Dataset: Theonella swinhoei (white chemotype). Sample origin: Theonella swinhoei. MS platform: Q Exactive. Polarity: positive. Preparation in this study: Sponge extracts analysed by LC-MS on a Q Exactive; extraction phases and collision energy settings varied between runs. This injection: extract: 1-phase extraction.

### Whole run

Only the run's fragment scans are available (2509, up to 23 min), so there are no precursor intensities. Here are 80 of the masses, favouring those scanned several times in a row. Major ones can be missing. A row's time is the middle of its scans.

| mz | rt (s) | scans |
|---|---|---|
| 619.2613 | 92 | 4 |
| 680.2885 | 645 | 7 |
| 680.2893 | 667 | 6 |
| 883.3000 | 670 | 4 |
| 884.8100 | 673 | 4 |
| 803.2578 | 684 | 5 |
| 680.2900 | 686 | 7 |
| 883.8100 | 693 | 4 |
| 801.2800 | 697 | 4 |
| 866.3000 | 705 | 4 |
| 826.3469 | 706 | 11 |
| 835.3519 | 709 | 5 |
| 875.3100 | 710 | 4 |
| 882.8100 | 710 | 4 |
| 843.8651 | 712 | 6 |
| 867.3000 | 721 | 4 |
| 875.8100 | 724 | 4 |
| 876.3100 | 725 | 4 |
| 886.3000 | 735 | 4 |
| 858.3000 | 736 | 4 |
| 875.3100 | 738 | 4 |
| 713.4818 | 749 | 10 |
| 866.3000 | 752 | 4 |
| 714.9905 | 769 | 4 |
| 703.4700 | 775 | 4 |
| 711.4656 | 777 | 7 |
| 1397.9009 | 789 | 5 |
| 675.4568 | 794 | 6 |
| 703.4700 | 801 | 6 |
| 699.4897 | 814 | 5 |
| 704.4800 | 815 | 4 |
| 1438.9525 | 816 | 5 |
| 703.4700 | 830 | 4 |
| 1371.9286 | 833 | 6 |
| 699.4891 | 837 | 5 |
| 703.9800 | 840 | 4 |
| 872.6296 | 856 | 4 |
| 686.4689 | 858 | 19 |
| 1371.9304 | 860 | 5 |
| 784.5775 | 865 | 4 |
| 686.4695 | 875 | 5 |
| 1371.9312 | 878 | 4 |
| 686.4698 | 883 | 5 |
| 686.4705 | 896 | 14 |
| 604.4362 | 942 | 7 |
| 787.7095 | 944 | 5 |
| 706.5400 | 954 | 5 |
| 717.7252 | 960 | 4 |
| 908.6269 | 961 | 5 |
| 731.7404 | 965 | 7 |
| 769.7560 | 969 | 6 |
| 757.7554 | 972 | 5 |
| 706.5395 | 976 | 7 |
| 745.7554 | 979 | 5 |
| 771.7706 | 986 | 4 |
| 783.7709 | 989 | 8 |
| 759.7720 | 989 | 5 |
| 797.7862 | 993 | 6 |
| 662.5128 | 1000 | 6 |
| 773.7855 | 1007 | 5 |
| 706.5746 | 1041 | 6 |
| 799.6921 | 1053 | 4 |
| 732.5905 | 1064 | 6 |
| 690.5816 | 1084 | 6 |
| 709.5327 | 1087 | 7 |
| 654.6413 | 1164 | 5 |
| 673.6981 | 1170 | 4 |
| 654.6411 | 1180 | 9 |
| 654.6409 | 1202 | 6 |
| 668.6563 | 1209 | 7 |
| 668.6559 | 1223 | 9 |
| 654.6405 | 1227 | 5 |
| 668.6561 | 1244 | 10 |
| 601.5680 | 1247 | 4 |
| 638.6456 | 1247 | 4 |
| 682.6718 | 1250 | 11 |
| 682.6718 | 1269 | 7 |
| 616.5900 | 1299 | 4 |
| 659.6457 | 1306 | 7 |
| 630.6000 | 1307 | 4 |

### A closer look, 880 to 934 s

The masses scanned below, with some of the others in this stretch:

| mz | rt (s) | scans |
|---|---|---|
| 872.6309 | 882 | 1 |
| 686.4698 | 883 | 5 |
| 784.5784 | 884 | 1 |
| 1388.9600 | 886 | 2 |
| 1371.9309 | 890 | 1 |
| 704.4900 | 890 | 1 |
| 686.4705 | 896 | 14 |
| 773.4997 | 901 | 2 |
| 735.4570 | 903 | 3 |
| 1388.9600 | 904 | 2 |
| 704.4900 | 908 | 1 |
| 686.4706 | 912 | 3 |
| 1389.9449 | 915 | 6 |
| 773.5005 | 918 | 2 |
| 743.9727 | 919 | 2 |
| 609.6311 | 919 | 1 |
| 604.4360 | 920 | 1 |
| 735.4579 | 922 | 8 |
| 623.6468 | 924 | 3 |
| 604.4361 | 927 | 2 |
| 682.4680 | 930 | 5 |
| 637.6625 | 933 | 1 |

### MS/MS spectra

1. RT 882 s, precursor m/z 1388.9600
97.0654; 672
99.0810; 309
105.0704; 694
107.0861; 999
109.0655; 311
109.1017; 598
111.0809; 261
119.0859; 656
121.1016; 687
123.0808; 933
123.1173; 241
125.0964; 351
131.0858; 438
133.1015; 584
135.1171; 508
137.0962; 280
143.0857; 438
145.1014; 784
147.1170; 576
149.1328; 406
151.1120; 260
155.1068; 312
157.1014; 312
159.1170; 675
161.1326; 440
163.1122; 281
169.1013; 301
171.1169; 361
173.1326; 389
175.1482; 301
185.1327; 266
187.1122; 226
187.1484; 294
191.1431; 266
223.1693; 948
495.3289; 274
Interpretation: Ion formula probably C78H134NO19+. This ion alone may not settle the call. Confidence 0.80.
Peak formulas, by exact mass: 97.0654 = C6H9O+ | 99.0810 = C6H11O+ | 105.0704 = C8H9+ | 107.0861 = C8H11+ | 109.0655 = C7H9O+ | 109.1017 = C8H13+ | 111.0809 = C7H11O+ | 119.0859 = C9H11+ | 123.0808 = C8H11O+ | 123.1173 = C9H15+ | 125.0964 = C8H13O+ | 131.0858 = C10H11+ | 133.1015 = C10H13+ | 137.0962 = C9H13O+ | 143.0857 = C11H11+ | 145.1014 = C11H13+ | 147.1170 = C11H15+ | 149.1328 = C11H17+ | 151.1120 = C10H15O+ | 155.1068 = C9H15O2+ | 157.1014 = C12H13+ | 159.1170 = C12H15+ | 161.1326 = C12H17+ | 163.1122 = C11H15O+ | 169.1013 = C13H13+ | 171.1169 = C13H15+ | 173.1326 = C13H17+ | 175.1482 = C13H19+ | 185.1327 = C14H17+ | 187.1122 = C13H15O+ | 187.1484 = C14H19+ | 191.1431 = C13H19O+ | 223.1693 = C14H23O2+ | 495.3289 = C35H43O2+

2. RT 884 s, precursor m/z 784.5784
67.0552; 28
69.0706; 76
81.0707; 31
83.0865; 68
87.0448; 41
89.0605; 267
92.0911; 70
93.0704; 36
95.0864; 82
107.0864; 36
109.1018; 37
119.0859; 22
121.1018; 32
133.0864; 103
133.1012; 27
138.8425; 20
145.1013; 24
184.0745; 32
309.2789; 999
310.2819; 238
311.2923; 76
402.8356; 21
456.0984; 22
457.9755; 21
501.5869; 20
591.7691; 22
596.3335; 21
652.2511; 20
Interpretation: C40H82NO13+; most likely C40H78O13 as [M+NH4]+. No structure assigned. Confidence 0.95.
Peak formulas, by exact mass: 69.0706 = C5H9+ | 83.0865 = C6H11+ | 87.0448 = C4H7O2+ | 89.0605 = C4H9O2+ | 95.0864 = C7H11+ | 133.0864 = C6H13O3+ | 309.2789 = C20H37O2+
Possible structures for C40H78O13 [M+NH4]+ (probability): 20% CCCCCCCCC=CCCCCCCCC(=O)OCCOCCOCCOCCOCCOCCOCCOCCOCCOCCOCCO (in silico) | 80% not listed

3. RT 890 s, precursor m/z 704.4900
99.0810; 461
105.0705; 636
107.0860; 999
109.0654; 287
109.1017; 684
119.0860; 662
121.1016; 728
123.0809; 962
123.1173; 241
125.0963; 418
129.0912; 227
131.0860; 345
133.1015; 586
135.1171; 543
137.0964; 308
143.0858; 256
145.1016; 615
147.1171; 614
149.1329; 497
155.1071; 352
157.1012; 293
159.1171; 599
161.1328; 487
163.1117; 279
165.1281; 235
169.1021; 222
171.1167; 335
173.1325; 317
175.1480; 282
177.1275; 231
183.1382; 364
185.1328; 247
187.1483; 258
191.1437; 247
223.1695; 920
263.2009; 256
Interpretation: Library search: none. Formula candidates: C44H66NO6+, score 0.16. By mass alone: 173.1325 C13H17+, 169.1021 C13H13+, 165.1281 C11H17O+, 161.1328 C12H17+, 159.1171 C12H15+, 157.1012 C12H13+, 155.1071 C9H15O2+, 149.1329 C11H17+, 147.1171 C11H15+, 145.1016 C11H13+, 143.0858 C11H11+, 133.1015 C10H13+, 131.0860 C10H11+, 123.1173 C9H15+, 123.0809 C8H11O+, 119.0860 C9H11+, 109.1017 C8H13+, 109.0654 C7H9O+, 107.0860 C8H11+, 105.0705 C8H9+, 99.0810 C6H11O+.

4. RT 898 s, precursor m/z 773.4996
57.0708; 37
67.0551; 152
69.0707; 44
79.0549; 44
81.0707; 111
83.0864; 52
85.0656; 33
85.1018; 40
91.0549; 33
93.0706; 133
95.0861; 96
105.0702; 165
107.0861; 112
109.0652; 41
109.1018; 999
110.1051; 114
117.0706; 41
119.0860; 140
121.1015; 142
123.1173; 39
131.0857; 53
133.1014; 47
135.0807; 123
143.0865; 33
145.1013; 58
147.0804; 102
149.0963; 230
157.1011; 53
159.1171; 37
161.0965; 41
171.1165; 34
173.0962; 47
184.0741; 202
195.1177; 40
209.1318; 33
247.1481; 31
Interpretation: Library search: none. Formula: undetermined. By mass alone: 157.1011 C12H13+, 145.1013 C11H13+, 131.0857 C10H11+, 119.0860 C9H11+, 109.1018 C8H13+, 107.0861 C8H11+, 105.0702 C8H9+, 95.0861 C7H11+, 93.0706 C7H9+, 83.0864 C6H11+, 81.0707 C6H9+, 67.0551 C5H7+.

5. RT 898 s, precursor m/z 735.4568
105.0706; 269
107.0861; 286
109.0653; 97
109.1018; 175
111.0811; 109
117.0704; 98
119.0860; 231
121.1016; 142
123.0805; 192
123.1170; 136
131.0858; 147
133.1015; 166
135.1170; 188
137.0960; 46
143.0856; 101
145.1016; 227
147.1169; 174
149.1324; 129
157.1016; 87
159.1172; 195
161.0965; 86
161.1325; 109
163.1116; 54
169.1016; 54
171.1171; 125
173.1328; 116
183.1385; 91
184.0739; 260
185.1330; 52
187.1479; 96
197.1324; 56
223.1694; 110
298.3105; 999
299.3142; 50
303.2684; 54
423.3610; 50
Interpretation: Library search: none. Formula candidates: C43H63N2O8+, score 0.08. By mass alone: 173.1328 C13H17+, 171.1171 C13H15+, 169.1016 C13H13+, 161.1325 C12H17+, 159.1172 C12H15+, 157.1016 C12H13+, 149.1324 C11H17+, 147.1169 C11H15+, 145.1016 C11H13+, 143.0856 C11H11+, 133.1015 C10H13+, 131.0858 C10H11+, 123.1170 C9H15+, 119.0860 C9H11+, 117.0704 C9H9+, 111.0811 C7H11O+, 109.1018 C8H13+, 109.0653 C7H9O+, 107.0861 C8H11+, 105.0706 C8H9+.

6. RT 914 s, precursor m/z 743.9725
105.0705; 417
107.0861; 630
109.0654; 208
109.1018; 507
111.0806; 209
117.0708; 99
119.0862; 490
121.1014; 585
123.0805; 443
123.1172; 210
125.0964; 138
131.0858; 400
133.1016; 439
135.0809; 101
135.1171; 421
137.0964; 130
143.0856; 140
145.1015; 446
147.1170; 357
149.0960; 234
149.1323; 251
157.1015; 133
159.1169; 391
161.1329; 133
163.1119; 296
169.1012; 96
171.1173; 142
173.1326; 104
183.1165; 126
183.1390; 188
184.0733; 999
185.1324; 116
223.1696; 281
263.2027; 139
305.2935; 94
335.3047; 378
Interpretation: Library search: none. Formula: undetermined. By mass alone: 173.1326 C13H17+, 171.1173 C13H15+, 169.1012 C13H13+, 161.1329 C12H17+, 159.1169 C12H15+, 157.1015 C12H13+, 147.1170 C11H15+, 145.1015 C11H13+, 143.0856 C11H11+, 137.0964 C9H13O+, 135.0809 C9H11O+, 133.1016 C10H13+, 131.0858 C10H11+, 125.0964 C8H13O+, 123.1172 C9H15+, 119.0862 C9H11+, 117.0708 C9H9+, 109.1018 C8H13+, 109.0654 C7H9O+, 107.0861 C8H11+, 105.0705 C8H9+.

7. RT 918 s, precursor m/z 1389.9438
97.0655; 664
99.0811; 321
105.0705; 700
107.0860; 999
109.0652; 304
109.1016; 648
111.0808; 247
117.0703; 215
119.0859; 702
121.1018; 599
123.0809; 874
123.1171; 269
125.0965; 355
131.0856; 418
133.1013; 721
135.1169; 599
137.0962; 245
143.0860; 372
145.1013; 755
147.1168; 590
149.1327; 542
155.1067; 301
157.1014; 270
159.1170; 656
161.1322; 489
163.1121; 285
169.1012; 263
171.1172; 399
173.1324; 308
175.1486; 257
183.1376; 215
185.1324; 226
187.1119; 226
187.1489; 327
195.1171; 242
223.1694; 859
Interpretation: [M+H]+ of C78H132O20; a weak lead is COC1CC(C)OC(CCC(C)C(O)C(C)C2OC(=O)C=CC(C)=CCC(O)CC3C=CCC(CC(OC)C(C)C(O)CC(O)C(C)C(C(C)C(O)C(C)CCC4CC(OC)CC(C)O4)OC(=O)C=CC(C)=CCC(O)CC4C=CC(CO4)CC(OC)C(C)C(O)CC(O)C2C)O3)C1 or something close to it. Confidence 0.51.
Peak formulas, by exact mass: 97.0655 = C6H9O+ | 99.0811 = C6H11O+ | 105.0705 = C8H9+ | 107.0860 = C8H11+ | 109.0652 = C7H9O+ | 109.1016 = C8H13+ | 111.0808 = C7H11O+ | 117.0703 = C9H9+ | 119.0859 = C9H11+ | 123.0809 = C8H11O+ | 123.1171 = C9H15+ | 125.0965 = C8H13O+ | 131.0856 = C10H11+ | 133.1013 = C10H13+ | 137.0962 = C9H13O+ | 143.0860 = C11H11+ | 145.1013 = C11H13+ | 147.1168 = C11H15+ | 149.1327 = C11H17+ | 155.1067 = C9H15O2+ | 157.1014 = C12H13+ | 159.1170 = C12H15+ | 161.1322 = C12H17+ | 163.1121 = C11H15O+ | 169.1012 = C13H13+ | 171.1172 = C13H15+ | 173.1324 = C13H17+ | 175.1486 = C13H19+ | 185.1324 = C14H17+ | 187.1119 = C13H15O+ | 187.1489 = C14H19+ | 195.1171 = C15H15+ | 223.1694 = C14H23O2+

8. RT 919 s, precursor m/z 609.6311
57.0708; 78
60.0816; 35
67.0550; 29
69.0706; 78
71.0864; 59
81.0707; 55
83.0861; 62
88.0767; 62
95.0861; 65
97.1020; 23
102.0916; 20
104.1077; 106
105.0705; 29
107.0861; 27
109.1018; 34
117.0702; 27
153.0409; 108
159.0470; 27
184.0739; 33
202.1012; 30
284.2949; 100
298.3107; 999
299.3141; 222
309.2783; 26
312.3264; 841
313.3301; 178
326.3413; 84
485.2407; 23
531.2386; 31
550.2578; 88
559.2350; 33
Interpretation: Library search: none. Formula candidates: C39H81N2O2+, score 0.15. By mass alone: 104.1077 C5H14NO+, 95.0861 C7H11+, 88.0767 C4H10NO+, 83.0861 C6H11+, 81.0707 C6H9+, 71.0864 C5H11+, 69.0706 C5H9+, 57.0708 C4H9+.

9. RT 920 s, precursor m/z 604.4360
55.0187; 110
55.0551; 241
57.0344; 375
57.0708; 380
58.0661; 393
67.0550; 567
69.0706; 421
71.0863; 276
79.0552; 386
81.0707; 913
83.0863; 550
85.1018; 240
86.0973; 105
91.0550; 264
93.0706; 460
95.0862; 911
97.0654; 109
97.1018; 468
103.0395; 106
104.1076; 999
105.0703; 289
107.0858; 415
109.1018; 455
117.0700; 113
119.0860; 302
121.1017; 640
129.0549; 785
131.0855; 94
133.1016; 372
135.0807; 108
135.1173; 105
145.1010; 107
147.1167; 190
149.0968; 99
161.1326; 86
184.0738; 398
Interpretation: LPC 24:2, C32H62NO7P, [M+H]+; lysophosphatidylcholine by its class-specific fragments. Double-bond position and branching are not determined.
Peak formulas, by exact mass: 55.0187 = C3H3O+ | 55.0551 = C4H7+ | 57.0344 = C3H5O+ | 57.0708 = C4H9+ | 58.0661 = C3H8N+ | 67.0550 = C5H7+ | 69.0706 = C5H9+ | 71.0863 = C5H11+ | 79.0552 = C6H7+ | 81.0707 = C6H9+ | 83.0863 = C6H11+ | 85.1018 = C6H13+ | 86.0973 = C5H12N+ | 91.0550 = C7H7+ | 93.0706 = C7H9+ | 95.0862 = C7H11+ | 97.0654 = C6H9O+ | 97.1018 = C7H13+ | 103.0395 = C4H7O3+ | 104.1076 = C5H14NO+ | 105.0703 = C8H9+ | 107.0858 = C8H11+ | 109.1018 = C8H13+ | 117.0700 = C9H9+ | 119.0860 = C9H11+ | 129.0549 = C6H9O3+ | 131.0855 = C10H11+ | 133.1016 = C10H13+ | 135.0807 = C9H11O+ | 145.1010 = C11H13+ | 147.1167 = C11H15+ | 149.0968 = C10H13O+ | 161.1326 = C12H17+ | 184.0738 = C5H15NO4P+

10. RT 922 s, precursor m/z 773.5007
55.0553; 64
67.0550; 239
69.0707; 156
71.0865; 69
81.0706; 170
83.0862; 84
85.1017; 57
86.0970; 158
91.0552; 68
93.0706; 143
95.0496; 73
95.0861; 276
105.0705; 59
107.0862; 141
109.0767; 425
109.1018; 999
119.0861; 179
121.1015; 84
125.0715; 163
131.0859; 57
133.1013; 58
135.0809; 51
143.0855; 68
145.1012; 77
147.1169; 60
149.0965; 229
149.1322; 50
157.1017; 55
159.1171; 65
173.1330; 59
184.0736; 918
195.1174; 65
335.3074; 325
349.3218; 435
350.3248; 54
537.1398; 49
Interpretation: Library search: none. Formula: undetermined. By mass alone: 173.1330 C13H17+, 159.1171 C12H15+, 157.1017 C12H13+, 149.0965 C10H13O+, 147.1169 C11H15+, 145.1012 C11H13+, 143.0855 C11H11+, 135.0809 C9H11O+, 133.1013 C10H13+, 131.0859 C10H11+, 125.0715 C6H9N2O+, 119.0861 C9H11+, 109.1018 C8H13+, 109.0767 C6H9N2+, 107.0862 C8H11+, 105.0705 C8H9+, 95.0861 C7H11+, 95.0496 C6H7O+, 93.0706 C7H9+, 91.0552 C7H7+, 86.0970 C5H12N+, 85.1017 C6H13+, 83.0862 C6H11+, 81.0706 C6H9+, 71.0865 C5H11+, 69.0707 C5H9+, 67.0550 C5H7+.

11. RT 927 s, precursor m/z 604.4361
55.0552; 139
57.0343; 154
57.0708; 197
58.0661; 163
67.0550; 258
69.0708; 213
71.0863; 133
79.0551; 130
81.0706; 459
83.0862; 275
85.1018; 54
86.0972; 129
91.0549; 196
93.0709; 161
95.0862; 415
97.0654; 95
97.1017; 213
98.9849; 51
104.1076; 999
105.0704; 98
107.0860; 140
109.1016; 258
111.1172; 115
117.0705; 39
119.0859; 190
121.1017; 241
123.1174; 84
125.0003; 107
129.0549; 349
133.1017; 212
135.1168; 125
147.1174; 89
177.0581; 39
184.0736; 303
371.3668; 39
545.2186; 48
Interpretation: LPC 24:2, C32H62NO7P, [M+H]+; lysophosphatidylcholine by its class-specific fragments. Double-bond position and branching are not determined.
Peak formulas, by exact mass: 55.0552 = C4H7+ | 57.0343 = C3H5O+ | 57.0708 = C4H9+ | 58.0661 = C3H8N+ | 67.0550 = C5H7+ | 69.0708 = C5H9+ | 71.0863 = C5H11+ | 79.0551 = C6H7+ | 81.0706 = C6H9+ | 83.0862 = C6H11+ | 85.1018 = C6H13+ | 86.0972 = C5H12N+ | 91.0549 = C7H7+ | 93.0709 = C7H9+ | 95.0862 = C7H11+ | 97.0654 = C6H9O+ | 97.1017 = C7H13+ | 98.9849 = H4O4P+ | 104.1076 = C5H14NO+ | 105.0704 = C8H9+ | 107.0860 = C8H11+ | 109.1016 = C8H13+ | 111.1172 = C8H15+ | 119.0859 = C9H11+ | 123.1174 = C9H15+ | 125.0003 = C2H6O4P+ | 129.0549 = C6H9O3+ | 133.1017 = C10H13+ | 147.1174 = C11H15+ | 184.0736 = C5H15NO4P+

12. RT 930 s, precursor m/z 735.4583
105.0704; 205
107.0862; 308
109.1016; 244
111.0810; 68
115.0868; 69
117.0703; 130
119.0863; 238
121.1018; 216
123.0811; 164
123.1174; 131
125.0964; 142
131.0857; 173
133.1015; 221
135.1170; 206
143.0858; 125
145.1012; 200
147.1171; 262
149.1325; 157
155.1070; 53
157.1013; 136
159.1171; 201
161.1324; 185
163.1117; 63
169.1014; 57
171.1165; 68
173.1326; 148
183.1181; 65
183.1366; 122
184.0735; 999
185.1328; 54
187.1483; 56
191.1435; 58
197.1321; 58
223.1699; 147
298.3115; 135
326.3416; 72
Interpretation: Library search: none. Formula candidates: C43H63N2O8+, score 0.10. By mass alone: 173.1326 C13H17+, 169.1014 C13H13+, 161.1324 C12H17+, 159.1171 C12H15+, 157.1013 C12H13+, 149.1325 C11H17+, 147.1171 C11H15+, 145.1012 C11H13+, 143.0858 C11H11+, 133.1015 C10H13+, 131.0857 C10H11+, 125.0964 C8H13O+, 123.1174 C9H15+, 123.0811 C8H11O+, 119.0863 C9H11+, 117.0703 C9H9+, 115.0868 C5H11N2O+, 111.0810 C7H11O+, 109.1016 C8H13+, 107.0862 C8H11+, 105.0704 C8H9+.

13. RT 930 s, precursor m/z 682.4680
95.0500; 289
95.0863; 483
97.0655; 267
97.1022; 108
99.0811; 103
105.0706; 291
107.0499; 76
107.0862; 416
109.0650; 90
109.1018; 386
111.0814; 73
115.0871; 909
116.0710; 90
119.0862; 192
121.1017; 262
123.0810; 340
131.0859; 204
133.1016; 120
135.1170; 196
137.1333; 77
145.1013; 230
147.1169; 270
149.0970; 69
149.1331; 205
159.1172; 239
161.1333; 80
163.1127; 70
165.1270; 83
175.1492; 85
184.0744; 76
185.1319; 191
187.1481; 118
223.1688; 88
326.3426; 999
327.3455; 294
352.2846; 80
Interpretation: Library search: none. Formula: undetermined. By mass alone: 163.1127 C11H15O+, 161.1333 C12H17+, 159.1172 C12H15+, 149.1331 C11H17+, 149.0970 C10H13O+, 147.1169 C11H15+, 145.1013 C11H13+, 137.1333 C10H17+, 133.1016 C10H13+, 131.0859 C10H11+, 123.0810 C8H11O+, 119.0862 C9H11+, 116.0710 C5H10NO2+, 115.0871 C5H11N2O+, 111.0814 C7H11O+, 109.1018 C8H13+, 107.0862 C8H11+, 107.0499 C7H7O+, 105.0706 C8H9+, 99.0811 C6H11O+, 97.1022 C7H13+, 97.0655 C6H9O+, 95.0863 C7H11+, 95.0500 C6H7O+.

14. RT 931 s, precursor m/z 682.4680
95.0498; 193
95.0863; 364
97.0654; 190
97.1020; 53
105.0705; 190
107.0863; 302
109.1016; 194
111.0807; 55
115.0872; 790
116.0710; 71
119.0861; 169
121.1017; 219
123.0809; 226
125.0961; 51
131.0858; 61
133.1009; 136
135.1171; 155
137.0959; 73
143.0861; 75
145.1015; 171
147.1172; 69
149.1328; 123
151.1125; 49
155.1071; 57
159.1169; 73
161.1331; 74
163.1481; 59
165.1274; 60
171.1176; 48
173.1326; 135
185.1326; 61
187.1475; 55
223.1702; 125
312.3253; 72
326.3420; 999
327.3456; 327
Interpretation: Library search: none. Formula: undetermined. By mass alone: 173.1326 C13H17+, 163.1481 C12H19+, 161.1331 C12H17+, 159.1169 C12H15+, 155.1071 C9H15O2+, 149.1328 C11H17+, 147.1172 C11H15+, 145.1015 C11H13+, 143.0861 C11H11+, 131.0858 C10H11+, 123.0809 C8H11O+, 119.0861 C9H11+, 116.0710 C5H10NO2+, 115.0872 C5H11N2O+, 111.0807 C7H11O+, 109.1016 C8H13+, 107.0863 C8H11+, 105.0705 C8H9+, 97.1020 C7H13+, 97.0654 C6H9O+, 95.0863 C7H11+, 95.0498 C6H7O+.

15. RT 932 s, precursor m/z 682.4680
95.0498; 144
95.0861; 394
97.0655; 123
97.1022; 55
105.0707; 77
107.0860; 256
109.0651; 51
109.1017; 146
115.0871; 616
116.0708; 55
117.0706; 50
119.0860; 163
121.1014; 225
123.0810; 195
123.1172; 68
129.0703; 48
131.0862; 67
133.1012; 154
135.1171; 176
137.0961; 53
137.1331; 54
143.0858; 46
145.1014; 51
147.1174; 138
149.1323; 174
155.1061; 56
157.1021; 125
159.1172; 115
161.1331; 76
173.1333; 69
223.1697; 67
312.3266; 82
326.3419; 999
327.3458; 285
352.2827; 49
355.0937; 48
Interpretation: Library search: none. Formula: undetermined. By mass alone: 173.1333 C13H17+, 161.1331 C12H17+, 159.1172 C12H15+, 157.1021 C12H13+, 147.1174 C11H15+, 145.1014 C11H13+, 137.1331 C10H17+, 133.1012 C10H13+, 131.0862 C10H11+, 123.1172 C9H15+, 123.0810 C8H11O+, 119.0860 C9H11+, 117.0706 C9H9+, 116.0708 C5H10NO2+, 115.0871 C5H11N2O+, 109.1017 C8H13+, 109.0651 C7H9O+, 107.0860 C8H11+, 105.0707 C8H9+, 97.1022 C7H13+, 97.0655 C6H9O+, 95.0861 C7H11+, 95.0498 C6H7O+.

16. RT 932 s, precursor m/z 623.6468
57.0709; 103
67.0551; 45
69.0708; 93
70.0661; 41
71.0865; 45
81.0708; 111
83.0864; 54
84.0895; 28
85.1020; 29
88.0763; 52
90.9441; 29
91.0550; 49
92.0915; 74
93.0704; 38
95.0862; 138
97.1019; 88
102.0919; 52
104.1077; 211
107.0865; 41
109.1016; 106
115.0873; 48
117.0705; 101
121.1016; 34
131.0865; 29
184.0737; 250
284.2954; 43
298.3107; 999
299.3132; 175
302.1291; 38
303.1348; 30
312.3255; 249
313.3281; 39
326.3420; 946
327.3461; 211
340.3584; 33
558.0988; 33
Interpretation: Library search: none. Formula candidates: C40H83N2O2+, score 0.11. By mass alone: 117.0705 C9H9+, 109.1016 C8H13+, 104.1077 C5H14NO+, 102.0919 C5H12NO+, 97.1019 C7H13+, 95.0862 C7H11+, 88.0763 C4H10NO+, 83.0864 C6H11+, 81.0708 C6H9+, 69.0708 C5H9+.

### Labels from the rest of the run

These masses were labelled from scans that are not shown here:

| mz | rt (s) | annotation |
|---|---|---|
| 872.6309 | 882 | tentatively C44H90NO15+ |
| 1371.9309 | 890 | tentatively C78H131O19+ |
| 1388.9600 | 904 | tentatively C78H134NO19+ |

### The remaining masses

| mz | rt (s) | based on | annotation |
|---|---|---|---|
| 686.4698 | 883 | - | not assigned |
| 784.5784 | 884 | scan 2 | probably C40H78O13 [M+NH4]+ |
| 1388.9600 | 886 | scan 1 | tentatively C78H134NO19+ |
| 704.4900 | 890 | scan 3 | not assigned |
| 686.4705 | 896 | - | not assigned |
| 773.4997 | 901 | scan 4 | not assigned |
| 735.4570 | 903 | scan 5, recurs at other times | not assigned (perhaps background, or a peak's tail) |
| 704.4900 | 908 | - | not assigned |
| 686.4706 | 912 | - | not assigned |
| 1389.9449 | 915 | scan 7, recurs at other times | tentatively COC1CC(C)OC(CCC(C)C(O)C(C)C2OC(=O)C=CC(C)=CCC(O)CC3C=CCC(CC(OC)C(C)C(O)CC(O)C(C)C(C(C)C(O)C(C)CCC4CC(OC)CC(C)O4)OC(=O)C=CC(C)=CCC(O)CC4C=CC(CO4)CC(OC)C(C)C(O)CC(O)C2C)O3)C1 or an isomer, C78H132O20 [M+H]+ (perhaps background, or a peak's tail) |
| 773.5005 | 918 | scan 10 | not assigned |
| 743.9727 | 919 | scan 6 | not assigned |
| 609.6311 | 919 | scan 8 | not assigned |
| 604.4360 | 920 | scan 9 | LPC 24:2, C32H62NO7P [M+H]+ |
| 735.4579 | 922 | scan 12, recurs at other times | not assigned (perhaps background, or a peak's tail) |
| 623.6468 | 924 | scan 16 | not assigned |
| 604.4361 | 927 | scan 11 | LPC 24:2, C32H62NO7P [M+H]+ |
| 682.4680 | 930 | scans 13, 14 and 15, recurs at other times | not assigned (perhaps background, or a peak's tail) |
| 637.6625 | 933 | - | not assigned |